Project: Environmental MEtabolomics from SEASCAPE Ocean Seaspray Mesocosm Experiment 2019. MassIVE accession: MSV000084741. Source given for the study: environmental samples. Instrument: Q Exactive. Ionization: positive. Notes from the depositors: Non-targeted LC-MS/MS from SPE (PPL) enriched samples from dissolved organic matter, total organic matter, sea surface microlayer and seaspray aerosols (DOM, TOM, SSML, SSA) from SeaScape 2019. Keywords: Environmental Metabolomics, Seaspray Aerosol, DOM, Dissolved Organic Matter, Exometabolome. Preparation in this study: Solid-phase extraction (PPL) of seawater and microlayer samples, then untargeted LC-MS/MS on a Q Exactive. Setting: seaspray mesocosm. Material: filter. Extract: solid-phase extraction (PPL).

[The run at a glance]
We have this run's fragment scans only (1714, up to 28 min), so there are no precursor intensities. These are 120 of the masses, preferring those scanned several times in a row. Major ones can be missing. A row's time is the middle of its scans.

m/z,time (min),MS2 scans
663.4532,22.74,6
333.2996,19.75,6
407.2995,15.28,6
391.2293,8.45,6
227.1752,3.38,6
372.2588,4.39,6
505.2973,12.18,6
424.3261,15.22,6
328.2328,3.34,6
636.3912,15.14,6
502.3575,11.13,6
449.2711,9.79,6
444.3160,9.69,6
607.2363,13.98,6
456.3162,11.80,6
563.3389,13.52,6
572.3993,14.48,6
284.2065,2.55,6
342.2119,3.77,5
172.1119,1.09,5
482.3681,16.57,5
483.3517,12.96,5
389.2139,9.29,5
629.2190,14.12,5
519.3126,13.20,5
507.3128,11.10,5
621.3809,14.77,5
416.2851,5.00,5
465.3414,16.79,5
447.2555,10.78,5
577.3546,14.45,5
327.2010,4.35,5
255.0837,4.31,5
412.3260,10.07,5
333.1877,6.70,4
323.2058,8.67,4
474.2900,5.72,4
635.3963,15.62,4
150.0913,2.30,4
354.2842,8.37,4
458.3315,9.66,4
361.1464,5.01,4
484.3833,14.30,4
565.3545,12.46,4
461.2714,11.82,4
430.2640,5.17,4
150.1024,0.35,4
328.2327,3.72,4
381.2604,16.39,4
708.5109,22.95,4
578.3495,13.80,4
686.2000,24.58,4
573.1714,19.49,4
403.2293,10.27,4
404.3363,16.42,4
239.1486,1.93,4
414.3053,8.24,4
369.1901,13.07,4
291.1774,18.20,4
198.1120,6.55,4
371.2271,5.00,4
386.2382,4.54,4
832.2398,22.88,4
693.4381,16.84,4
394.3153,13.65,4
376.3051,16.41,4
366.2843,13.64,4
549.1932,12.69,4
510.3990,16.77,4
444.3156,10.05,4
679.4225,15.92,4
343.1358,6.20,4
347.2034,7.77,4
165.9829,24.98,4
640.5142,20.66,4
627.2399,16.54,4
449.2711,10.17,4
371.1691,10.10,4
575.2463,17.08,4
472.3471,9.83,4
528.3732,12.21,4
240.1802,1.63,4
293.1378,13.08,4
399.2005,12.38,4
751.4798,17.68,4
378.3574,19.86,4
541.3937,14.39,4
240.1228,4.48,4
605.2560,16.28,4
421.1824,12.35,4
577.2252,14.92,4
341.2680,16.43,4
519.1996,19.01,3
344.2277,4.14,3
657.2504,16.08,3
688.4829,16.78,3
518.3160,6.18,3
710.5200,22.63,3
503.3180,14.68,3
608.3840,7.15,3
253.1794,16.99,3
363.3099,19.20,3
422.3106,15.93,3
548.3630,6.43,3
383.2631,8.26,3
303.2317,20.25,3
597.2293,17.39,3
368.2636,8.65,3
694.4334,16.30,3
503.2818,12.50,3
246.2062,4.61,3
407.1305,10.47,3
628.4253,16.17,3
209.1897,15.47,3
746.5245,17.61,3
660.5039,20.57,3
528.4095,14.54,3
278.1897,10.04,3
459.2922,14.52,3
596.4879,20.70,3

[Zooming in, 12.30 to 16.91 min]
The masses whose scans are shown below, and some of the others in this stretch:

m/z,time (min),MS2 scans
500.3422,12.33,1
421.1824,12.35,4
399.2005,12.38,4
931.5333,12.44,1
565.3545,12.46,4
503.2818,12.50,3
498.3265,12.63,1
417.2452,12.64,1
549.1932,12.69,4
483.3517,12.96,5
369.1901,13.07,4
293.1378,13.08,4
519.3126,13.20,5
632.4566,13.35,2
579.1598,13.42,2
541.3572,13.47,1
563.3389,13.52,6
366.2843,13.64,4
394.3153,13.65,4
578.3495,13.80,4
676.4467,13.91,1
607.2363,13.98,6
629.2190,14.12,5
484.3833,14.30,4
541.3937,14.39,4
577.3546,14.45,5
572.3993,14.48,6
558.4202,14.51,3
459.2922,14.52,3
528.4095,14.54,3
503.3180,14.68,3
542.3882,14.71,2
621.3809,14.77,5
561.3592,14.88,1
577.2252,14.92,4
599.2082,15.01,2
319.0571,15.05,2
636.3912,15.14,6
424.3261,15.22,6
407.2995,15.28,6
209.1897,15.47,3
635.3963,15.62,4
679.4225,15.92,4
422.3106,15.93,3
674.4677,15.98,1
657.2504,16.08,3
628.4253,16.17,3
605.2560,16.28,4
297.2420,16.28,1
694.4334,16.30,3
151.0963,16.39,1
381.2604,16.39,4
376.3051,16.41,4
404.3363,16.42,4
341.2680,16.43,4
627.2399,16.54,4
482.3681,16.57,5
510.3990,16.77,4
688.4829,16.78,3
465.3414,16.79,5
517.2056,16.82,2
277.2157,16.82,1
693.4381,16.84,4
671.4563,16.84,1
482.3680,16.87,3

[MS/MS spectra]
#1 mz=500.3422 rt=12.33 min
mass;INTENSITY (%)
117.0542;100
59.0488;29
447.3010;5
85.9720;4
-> Tentative composition C23H50NO10+.
Peak formulas, by exact mass:
- m/z 59.0488 C3H7O+
- m/z 117.0542 C5H9O3+

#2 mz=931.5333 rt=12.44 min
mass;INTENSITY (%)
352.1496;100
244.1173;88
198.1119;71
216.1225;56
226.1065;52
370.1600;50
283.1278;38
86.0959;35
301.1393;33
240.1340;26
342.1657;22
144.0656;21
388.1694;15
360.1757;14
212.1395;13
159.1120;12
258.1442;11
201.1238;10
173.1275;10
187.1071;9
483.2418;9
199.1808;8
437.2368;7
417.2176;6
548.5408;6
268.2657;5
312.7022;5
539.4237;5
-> Small ions: 159.1120 C7H15N2O2+, 144.0656 C6H10NO3+, 86.0959 C5H12N+. Possible markers: 86.0959 (leucine or isoleucine immonium).

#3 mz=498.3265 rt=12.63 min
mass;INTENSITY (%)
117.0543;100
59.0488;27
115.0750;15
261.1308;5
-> Tentative composition C23H48NO10+.
Peak formulas, by exact mass:
- m/z 59.0488 C3H7O+
- m/z 115.0750 C6H11O2+
- m/z 117.0543 C5H9O3+

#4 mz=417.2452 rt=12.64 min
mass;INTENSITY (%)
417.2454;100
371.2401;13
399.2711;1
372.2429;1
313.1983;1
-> C19H38NaO8+; most likely C19H38O8 as [M+Na]+. No structure assigned. Another ion of the same compound would help confirm this.
Peak formulas, by exact mass:
- m/z 313.1983 C15H30NaO5+
- m/z 371.2401 C18H36NaO6+ (CH2O2 lost)
- m/z 417.2454 C19H38NaO8+ (precursor)

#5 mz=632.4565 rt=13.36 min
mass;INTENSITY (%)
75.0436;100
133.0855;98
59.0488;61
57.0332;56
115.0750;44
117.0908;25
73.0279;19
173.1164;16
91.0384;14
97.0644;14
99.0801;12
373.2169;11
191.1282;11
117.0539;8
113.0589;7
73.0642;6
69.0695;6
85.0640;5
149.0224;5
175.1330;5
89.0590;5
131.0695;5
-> Tentatively CC(O)COC(C)COC(C)COC(COCC(C)OCC(C)OC(C)CO)COCC(C)OCC(C)OC(C)CO or a related isomer (C30H62O12, [M+NH4]+).
Peak formulas, by exact mass:
- m/z 57.0332 C3H5O+
- m/z 59.0488 C3H7O+
- m/z 69.0695 C5H9+
- m/z 73.0279 C3H5O2+
- m/z 73.0642 C4H9O+
- m/z 75.0436 C3H7O2+
- m/z 85.0640 C5H9O+
- m/z 89.0590 C4H9O2+
- m/z 91.0384 C3H7O3+
- m/z 97.0644 C6H9O+
- m/z 99.0801 C6H11O+
- m/z 113.0589 C6H9O2+
- m/z 115.0750 C6H11O2+
- m/z 117.0539 C5H9O3+
- m/z 117.0908 C6H13O2+
- m/z 131.0695 C6H11O3+
- m/z 133.0855 C6H13O3+
- m/z 149.0224 C8H5O3+
- m/z 173.1164 C9H17O3+
- m/z 175.1330 C9H19O3+
- m/z 191.1282 C9H19O4+

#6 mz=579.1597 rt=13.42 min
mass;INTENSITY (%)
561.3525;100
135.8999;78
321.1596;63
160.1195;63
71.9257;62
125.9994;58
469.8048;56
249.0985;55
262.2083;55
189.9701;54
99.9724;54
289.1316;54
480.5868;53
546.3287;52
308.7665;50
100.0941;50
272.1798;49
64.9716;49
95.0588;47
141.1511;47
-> Tentative composition C36H30NaO2P2+. Another ion of the same compound would help confirm this.

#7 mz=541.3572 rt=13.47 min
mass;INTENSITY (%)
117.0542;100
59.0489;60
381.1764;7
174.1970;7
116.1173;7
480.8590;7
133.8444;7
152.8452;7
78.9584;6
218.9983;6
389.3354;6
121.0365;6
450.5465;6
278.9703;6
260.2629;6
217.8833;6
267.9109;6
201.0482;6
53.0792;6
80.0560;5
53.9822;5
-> Tentative composition C26H53O11+.
Chance of each structure for C26H52O11 [M+H]+:
- CCCCCCCOCCOCCOCCOCCOCCOCCOCCOCCOCC(=O)OC 0.11
- other 0.89
Peak formulas, by exact mass:
- m/z 59.0489 C3H7O+
- m/z 117.0542 C5H9O3+

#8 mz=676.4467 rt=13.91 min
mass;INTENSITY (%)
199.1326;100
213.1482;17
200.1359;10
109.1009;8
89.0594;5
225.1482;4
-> C31H66NO14+; most likely C31H62O14 as [M+NH4]+. No structure assigned.
Peak formulas, by exact mass:
- m/z 89.0594 C4H9O2+
- m/z 109.1009 C8H13+
- m/z 199.1326 C11H19O3+
- m/z 213.1482 C12H21O3+
- m/z 225.1482 C13H21O3+

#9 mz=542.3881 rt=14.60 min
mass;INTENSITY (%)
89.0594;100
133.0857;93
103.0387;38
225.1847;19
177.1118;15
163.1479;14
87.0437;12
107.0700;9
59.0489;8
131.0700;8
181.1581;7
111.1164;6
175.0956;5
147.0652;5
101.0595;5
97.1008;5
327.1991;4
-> C26H56NO10+; most likely C26H52O10 as [M+NH4]+. No structure assigned.
Peak formulas, by exact mass:
- m/z 59.0489 C3H7O+
- m/z 87.0437 C4H7O2+
- m/z 89.0594 C4H9O2+
- m/z 97.1008 C7H13+
- m/z 101.0595 C5H9O2+
- m/z 103.0387 C4H7O3+
- m/z 107.0700 C4H11O3+
- m/z 111.1164 C8H15+
- m/z 131.0700 C6H11O3+
- m/z 133.0857 C6H13O3+
- m/z 147.0652 C6H11O4+
- m/z 163.1479 C12H19+
- m/z 175.0956 C8H15O4+
- m/z 177.1118 C8H17O4+
- m/z 181.1581 C12H21O+
- m/z 225.1847 C14H25O2+

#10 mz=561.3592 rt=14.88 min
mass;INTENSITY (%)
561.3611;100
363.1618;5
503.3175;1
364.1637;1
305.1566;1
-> Tentative composition C27H54NaO10+. Another ion of the same compound would help confirm this.
Peak formulas, by exact mass:
- m/z 305.1566 C12H26NaO7+
- m/z 363.1618 C14H28NaO9+
- m/z 503.3175 C24H48NaO9+ (C3H6O lost)
- m/z 561.3611 C27H54NaO10+ (precursor)

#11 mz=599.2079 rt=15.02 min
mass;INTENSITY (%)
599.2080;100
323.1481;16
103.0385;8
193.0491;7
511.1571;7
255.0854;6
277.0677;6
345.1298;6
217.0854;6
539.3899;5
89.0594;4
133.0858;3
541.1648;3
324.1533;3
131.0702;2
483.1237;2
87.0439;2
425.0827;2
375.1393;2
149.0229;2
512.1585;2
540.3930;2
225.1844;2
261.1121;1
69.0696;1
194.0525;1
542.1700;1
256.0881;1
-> C29H36NaO12+; most likely C29H36O12 as [M+Na]+. No structure assigned.
Peak formulas, by exact mass:
- m/z 69.0696 C5H9+
- m/z 87.0439 C4H7O2+
- m/z 89.0594 C4H9O2+
- m/z 103.0385 C4H7O3+
- m/z 131.0702 C6H11O3+
- m/z 133.0858 C6H13O3+
- m/z 149.0229 C8H5O3+
- m/z 193.0491 C10H9O4+
- m/z 217.0854 C13H13O3+
- m/z 225.1844 C14H25O2+
- m/z 255.0854 C12H15O6+
- m/z 261.1121 C15H17O4+
- m/z 277.0677 C12H14NaO6+
- m/z 323.1481 C17H23O6+
- m/z 345.1298 C17H22NaO6+
- m/z 425.0827 C20H18NaO9+
- m/z 483.1237 C23H24NaO10+
- m/z 599.2080 C29H36NaO12+ (precursor)

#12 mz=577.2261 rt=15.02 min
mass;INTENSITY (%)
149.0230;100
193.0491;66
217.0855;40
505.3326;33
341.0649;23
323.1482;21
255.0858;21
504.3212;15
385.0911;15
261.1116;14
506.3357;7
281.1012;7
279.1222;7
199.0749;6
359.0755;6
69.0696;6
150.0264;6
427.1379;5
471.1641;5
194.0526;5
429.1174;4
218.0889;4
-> C29H37O12+; most likely C29H36O12 as [M+H]+. No structure assigned.
Peak formulas, by exact mass:
- m/z 69.0696 C5H9+
- m/z 149.0230 C8H5O3+
- m/z 193.0491 C10H9O4+
- m/z 199.0749 C13H11O2+
- m/z 217.0855 C13H13O3+
- m/z 255.0858 C12H15O6+
- m/z 261.1116 C15H17O4+
- m/z 279.1222 C15H19O5+
- m/z 281.1012 C14H17O6+
- m/z 323.1482 C17H23O6+
- m/z 341.0649 C18H13O7+
- m/z 359.0755 C18H15O8+
- m/z 385.0911 C20H17O8+
- m/z 427.1379 C23H23O8+
- m/z 429.1174 C22H21O9+
- m/z 471.1641 C25H27O9+

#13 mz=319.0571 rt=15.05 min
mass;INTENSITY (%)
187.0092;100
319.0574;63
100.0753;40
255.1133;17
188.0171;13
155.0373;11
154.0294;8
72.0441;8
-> C10H20N2NaO2S3+; most likely C10H20N2O2S3 as [M+Na]+. No structure assigned.
Chance of each structure for C10H20N2O2S3 [M+Na]+:
- CCN(CC)C(=O)SSSC(=O)N(CC)CC (in silico) 0.20
- other 0.80
Peak formulas, by exact mass:
- m/z 72.0441 C3H6NO+
- m/z 100.0753 C5H10NO+
- m/z 188.0171 C5H11NNaOS2+
- m/z 255.1133 C10H20N2NaO2S+ (S2 lost)
- m/z 319.0574 C10H20N2NaO2S3+ (precursor)

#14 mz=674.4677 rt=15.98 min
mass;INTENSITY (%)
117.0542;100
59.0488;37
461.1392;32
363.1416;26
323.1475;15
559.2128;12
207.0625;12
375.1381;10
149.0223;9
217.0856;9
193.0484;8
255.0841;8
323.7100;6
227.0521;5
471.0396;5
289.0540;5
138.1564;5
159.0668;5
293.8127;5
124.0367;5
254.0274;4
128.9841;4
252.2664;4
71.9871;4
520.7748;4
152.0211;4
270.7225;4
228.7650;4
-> Small ions: 117.0542 C5H9O3+, 59.0488 C3H7O+.

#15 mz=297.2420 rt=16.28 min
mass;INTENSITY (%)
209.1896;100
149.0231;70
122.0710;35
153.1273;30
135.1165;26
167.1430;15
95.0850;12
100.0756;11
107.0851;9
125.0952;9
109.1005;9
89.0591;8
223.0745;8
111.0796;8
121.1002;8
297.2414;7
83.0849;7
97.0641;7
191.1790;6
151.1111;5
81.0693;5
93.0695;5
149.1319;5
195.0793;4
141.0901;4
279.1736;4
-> C18H33O3+; most likely C18H32O3 as [M+H]+. No structure assigned.
Peak formulas, by exact mass:
- m/z 81.0693 C6H9+
- m/z 83.0849 C6H11+
- m/z 93.0695 C7H9+
- m/z 95.0850 C7H11+
- m/z 97.0641 C6H9O+
- m/z 107.0851 C8H11+
- m/z 109.1005 C8H13+
- m/z 111.0796 C7H11O+
- m/z 121.1002 C9H13+
- m/z 125.0952 C8H13O+
- m/z 135.1165 C10H15+
- m/z 141.0901 C8H13O2+
- m/z 149.1319 C11H17+
- m/z 151.1111 C10H15O+
- m/z 153.1273 C10H17O+
- m/z 167.1430 C11H19O+
- m/z 191.1790 C14H23+
- m/z 209.1896 C14H25O+ (C4H8O2 lost)
- m/z 297.2414 C18H33O3+ (precursor)

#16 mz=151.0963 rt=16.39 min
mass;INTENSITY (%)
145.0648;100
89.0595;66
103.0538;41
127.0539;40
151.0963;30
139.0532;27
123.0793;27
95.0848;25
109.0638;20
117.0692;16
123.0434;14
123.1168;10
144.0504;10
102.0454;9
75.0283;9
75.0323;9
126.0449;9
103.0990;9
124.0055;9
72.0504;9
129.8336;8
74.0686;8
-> Ion formula C6H15O4+; adduct and structure open.

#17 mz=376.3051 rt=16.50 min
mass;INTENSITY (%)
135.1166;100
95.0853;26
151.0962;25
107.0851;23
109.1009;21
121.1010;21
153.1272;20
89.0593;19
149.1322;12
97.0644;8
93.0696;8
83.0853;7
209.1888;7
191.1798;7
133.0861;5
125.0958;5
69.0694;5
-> C20H42NO5+; most likely C20H38O5 as [M+NH4]+. No structure assigned.
Peak formulas, by exact mass:
- m/z 69.0694 C5H9+
- m/z 83.0853 C6H11+
- m/z 93.0696 C7H9+
- m/z 95.0853 C7H11+
- m/z 97.0644 C6H9O+
- m/z 107.0851 C8H11+
- m/z 109.1009 C8H13+
- m/z 121.1010 C9H13+
- m/z 125.0958 C8H13O+
- m/z 135.1166 C10H15+
- m/z 149.1322 C11H17+
- m/z 151.0962 C6H15O4+
- m/z 153.1272 C10H17O+
- m/z 191.1798 C14H23+

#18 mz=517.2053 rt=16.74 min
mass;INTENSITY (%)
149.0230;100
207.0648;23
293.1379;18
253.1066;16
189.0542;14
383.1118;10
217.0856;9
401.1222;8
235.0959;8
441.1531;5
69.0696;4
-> C27H33O10+; most likely C27H32O10 as [M+H]+. No structure assigned.
Peak formulas, by exact mass:
- m/z 69.0696 C5H9+
- m/z 149.0230 C8H5O3+
- m/z 189.0542 C11H9O3+
- m/z 207.0648 C11H11O4+
- m/z 217.0856 C13H13O3+
- m/z 235.0959 C13H15O4+
- m/z 253.1066 C13H17O5+
- m/z 293.1379 C16H21O5+
- m/z 383.1118 C21H19O7+
- m/z 401.1222 C21H21O8+
- m/z 441.1531 C24H25O8+ (C3H8O2 lost)

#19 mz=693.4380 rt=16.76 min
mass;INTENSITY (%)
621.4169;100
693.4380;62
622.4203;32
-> Tentative composition C33H66NaO13+.
Chance of each structure for C33H66O13 [M+Na]+:
- CC(O)COC(C)COC(C)COC(C)COC(C)COC(C)COC(C)COC(C)COC(C)COC(C)COCCC(=O)O 0.49
- other 0.51
Peak formulas, by exact mass:
- m/z 621.4169 C30H62NaO11+ (C3H4O2 lost)
- m/z 693.4380 C33H66NaO13+ (precursor)

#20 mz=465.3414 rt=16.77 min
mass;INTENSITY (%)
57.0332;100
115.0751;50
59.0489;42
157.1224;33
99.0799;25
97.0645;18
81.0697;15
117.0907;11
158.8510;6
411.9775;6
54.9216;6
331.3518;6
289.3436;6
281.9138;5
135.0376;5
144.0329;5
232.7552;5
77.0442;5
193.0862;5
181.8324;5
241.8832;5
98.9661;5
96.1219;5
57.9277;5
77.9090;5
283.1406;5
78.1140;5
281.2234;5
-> C24H49O8+; most likely C24H48O8 as [M+H]+. No structure assigned. Likely class: Organooxygen compounds.
Chance of each structure:
- C=CCOCC(C)OCC(C)OCC(C)OCC(C)OCC(C)OCC(C)OCC(C)O as [M+H]+ (in silico) 0.16
- PPG (8), CC(O)COC(C)COC(C)COC(C)COC(C)COC(C)COC(C)COC(C)CO as [M+H-H2O]+ 0.10
- other 0.74
Peak formulas, by exact mass:
- m/z 57.0332 C3H5O+
- m/z 59.0489 C3H7O+
- m/z 81.0697 C6H9+
- m/z 97.0645 C6H9O+
- m/z 99.0799 C6H11O+
- m/z 115.0751 C6H11O2+
- m/z 117.0907 C6H13O2+
- m/z 157.1224 C9H17O2+
- m/z 193.0862 C11H13O3+

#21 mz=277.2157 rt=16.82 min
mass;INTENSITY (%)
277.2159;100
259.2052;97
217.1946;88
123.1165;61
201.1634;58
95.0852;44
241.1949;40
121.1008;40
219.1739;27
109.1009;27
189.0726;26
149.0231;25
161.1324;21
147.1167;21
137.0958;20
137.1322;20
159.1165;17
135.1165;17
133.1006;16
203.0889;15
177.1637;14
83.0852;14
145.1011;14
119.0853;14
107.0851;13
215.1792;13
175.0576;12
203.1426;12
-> Ion formula C18H29O2+; adduct and structure open.
Peak formulas, by exact mass:
- m/z 83.0852 C6H11+
- m/z 95.0852 C7H11+
- m/z 107.0851 C8H11+
- m/z 109.1009 C8H13+
- m/z 119.0853 C9H11+
- m/z 121.1008 C9H13+
- m/z 123.1165 C9H15+
- m/z 133.1006 C10H13+
- m/z 135.1165 C10H15+
- m/z 137.0958 C9H13O+
- m/z 137.1322 C10H17+
- m/z 145.1011 C11H13+
- m/z 147.1167 C11H15+
- m/z 159.1165 C12H15+
- m/z 161.1324 C12H17+
- m/z 177.1637 C13H21+
- m/z 201.1634 C15H21+ (C3H8O2 lost)
- m/z 203.1426 C14H19O+ (C4H10O lost)
- m/z 215.1792 C16H23+ (C2H6O2 lost)
- m/z 217.1946 C16H25+ (C2H4O2 lost)
- m/z 219.1739 C15H23O+ (C3H6O lost)
- m/z 241.1949 C18H25+ (2 H2O lost)
- m/z 259.2052 C18H27O+ (H2O lost)
- m/z 277.2159 C18H29O2+ (precursor)

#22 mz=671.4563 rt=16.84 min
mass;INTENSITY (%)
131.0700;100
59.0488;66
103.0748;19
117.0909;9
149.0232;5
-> Tentative composition C33H67O13+. Another ion of the same compound would help confirm this.
Peak formulas, by exact mass:
- m/z 59.0488 C3H7O+
- m/z 103.0748 C5H11O2+
- m/z 117.0909 C6H13O2+
- m/z 131.0700 C6H11O3+
- m/z 149.0232 C8H5O3+

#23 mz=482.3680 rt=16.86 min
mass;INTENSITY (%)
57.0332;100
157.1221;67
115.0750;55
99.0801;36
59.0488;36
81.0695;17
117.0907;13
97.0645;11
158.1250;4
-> Comes out with scan 20, and the two masses fit one molecule, C24H48O8, as [M+H]+ there and [M+NH4]+ here. That would make the ion C24H52NO8+.
Chance of each structure for C24H48O8 [M+NH4]+:
- C=CCOCC(C)OCC(C)OCC(C)OCC(C)OCC(C)OCC(C)OCC(C)O (in silico) 0.22
- other 0.78
Peak formulas, by exact mass:
- m/z 57.0332 C3H5O+
- m/z 59.0488 C3H7O+
- m/z 81.0695 C6H9+
- m/z 97.0645 C6H9O+
- m/z 99.0801 C6H11O+
- m/z 115.0750 C6H11O2+
- m/z 117.0907 C6H13O2+
- m/z 157.1221 C9H17O2+

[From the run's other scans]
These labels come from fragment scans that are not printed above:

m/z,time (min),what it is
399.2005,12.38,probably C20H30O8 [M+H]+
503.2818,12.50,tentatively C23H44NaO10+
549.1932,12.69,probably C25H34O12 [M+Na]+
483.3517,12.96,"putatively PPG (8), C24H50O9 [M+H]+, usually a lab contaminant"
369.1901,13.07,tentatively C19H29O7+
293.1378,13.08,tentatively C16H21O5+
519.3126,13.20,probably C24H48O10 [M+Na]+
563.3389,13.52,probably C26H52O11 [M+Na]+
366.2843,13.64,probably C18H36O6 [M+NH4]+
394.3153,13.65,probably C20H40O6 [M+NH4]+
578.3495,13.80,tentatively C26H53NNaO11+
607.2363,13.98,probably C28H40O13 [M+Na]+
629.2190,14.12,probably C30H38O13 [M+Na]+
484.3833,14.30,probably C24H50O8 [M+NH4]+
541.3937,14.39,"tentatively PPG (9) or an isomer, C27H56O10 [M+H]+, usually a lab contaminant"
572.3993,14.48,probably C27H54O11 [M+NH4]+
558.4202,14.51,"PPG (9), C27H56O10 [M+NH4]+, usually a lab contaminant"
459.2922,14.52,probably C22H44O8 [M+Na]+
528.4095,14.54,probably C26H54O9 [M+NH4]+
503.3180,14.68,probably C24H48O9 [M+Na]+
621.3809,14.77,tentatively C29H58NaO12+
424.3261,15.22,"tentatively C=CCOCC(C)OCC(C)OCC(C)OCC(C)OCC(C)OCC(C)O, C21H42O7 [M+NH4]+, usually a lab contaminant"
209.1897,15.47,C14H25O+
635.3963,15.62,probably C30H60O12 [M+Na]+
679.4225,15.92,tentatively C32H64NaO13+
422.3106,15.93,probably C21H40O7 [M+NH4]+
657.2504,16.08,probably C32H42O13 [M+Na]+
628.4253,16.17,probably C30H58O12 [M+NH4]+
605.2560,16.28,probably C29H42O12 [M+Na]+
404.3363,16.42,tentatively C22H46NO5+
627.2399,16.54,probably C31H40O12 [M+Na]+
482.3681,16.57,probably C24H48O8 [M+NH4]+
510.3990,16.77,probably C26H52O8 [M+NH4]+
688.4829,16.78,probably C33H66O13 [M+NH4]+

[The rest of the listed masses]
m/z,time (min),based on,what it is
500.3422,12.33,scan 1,tentatively C23H50NO10+
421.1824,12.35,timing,probably [M+Na]+ of the molecule that gives 399.2005 (C20H30O8)
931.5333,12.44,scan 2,no label
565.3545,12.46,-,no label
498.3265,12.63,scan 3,tentatively C23H48NO10+
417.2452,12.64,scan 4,probably C19H38O8 [M+Na]+
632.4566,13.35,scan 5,"tentatively CC(O)COC(C)COC(C)COC(COCC(C)OCC(C)OC(C)CO)COCC(C)OCC(C)OC(C)CO or an isomer, C30H62O12 [M+NH4]+, usually a lab contaminant"
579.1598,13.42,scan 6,tentatively C36H30NaO2P2+
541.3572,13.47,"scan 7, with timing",probably [M+H]+ of the molecule that gives 563.3389 (C26H52O11)
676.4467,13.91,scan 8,probably C31H62O14 [M+NH4]+
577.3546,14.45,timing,probably [M+Na]+ of the molecule that gives 572.3993 (C27H54O11)
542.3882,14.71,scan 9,probably C26H52O10 [M+NH4]+
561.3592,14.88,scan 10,tentatively C27H54NaO10+
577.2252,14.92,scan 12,probably C29H36O12 [M+H]+
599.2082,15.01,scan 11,probably C29H36O12 [M+Na]+
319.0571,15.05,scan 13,probably C10H20N2O2S3 [M+Na]+
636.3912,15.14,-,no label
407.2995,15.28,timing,"probably [M+H]+ of the molecule that gives 424.3261 (tentatively C=CCOCC(C)OCC(C)OCC(C)OCC(C)OCC(C)OCC(C)O), usually a lab contaminant"
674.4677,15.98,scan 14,no label
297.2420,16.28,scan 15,probably C18H32O3 [M+H]+
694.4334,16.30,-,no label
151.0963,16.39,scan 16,probably C6H15O4+
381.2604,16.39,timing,probably [M+Na]+ of the molecule that gives 376.3051 (C20H38O5)
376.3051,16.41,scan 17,probably C20H38O5 [M+NH4]+
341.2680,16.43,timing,probably [M+H-H2O]+ of the molecule that gives 376.3051 (C20H38O5)
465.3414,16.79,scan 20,probably C24H48O8 [M+H]+
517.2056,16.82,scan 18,probably C27H32O10 [M+H]+
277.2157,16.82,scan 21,C18H29O2+
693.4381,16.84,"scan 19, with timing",probably [M+Na]+ of the molecule that gives 688.4829 (C33H66O13)
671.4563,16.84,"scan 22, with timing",probably [M+H]+ of the molecule that gives 688.4829 (C33H66O13)
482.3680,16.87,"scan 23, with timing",probably [M+NH4]+ of the molecule that gives 465.3414 (C24H48O8)

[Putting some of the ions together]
- At 12.38 min, 2 masses probably come from one molecule, C20H30O8: 399.2005 [M+H]+ and 421.1824 [M+Na]+.
- At 13.52 min, 2 masses probably come from one molecule, C26H52O11: 563.3389 [M+Na]+ and 541.3572 [M+H]+.
- At 14.48 min, 2 masses probably come from one molecule, C27H54O11: 572.3993 [M+NH4]+ and 577.3546 [M+Na]+.
- At 15.22 min, 2 masses probably come from one molecule, tentatively C=CCOCC(C)OCC(C)OCC(C)OCC(C)OCC(C)OCC(C)O (C21H42O7), usually a lab contaminant: 424.3261 [M+NH4]+ and 407.2995 [M+H]+.
- At 16.41 min, 3 masses probably come from one molecule, C20H38O5: 376.3051 [M+NH4]+, 381.2604 [M+Na]+ and 341.2680 [M+H-H2O]+.
- At 16.78 min, 3 masses probably come from one molecule, C33H66O13: 688.4829 [M+NH4]+, 671.4563 [M+H]+ and 693.4381 [M+Na]+.
- At 16.79 min, 2 masses probably come from one molecule, C24H48O8: 465.3414 [M+H]+ and 482.3680 [M+NH4]+.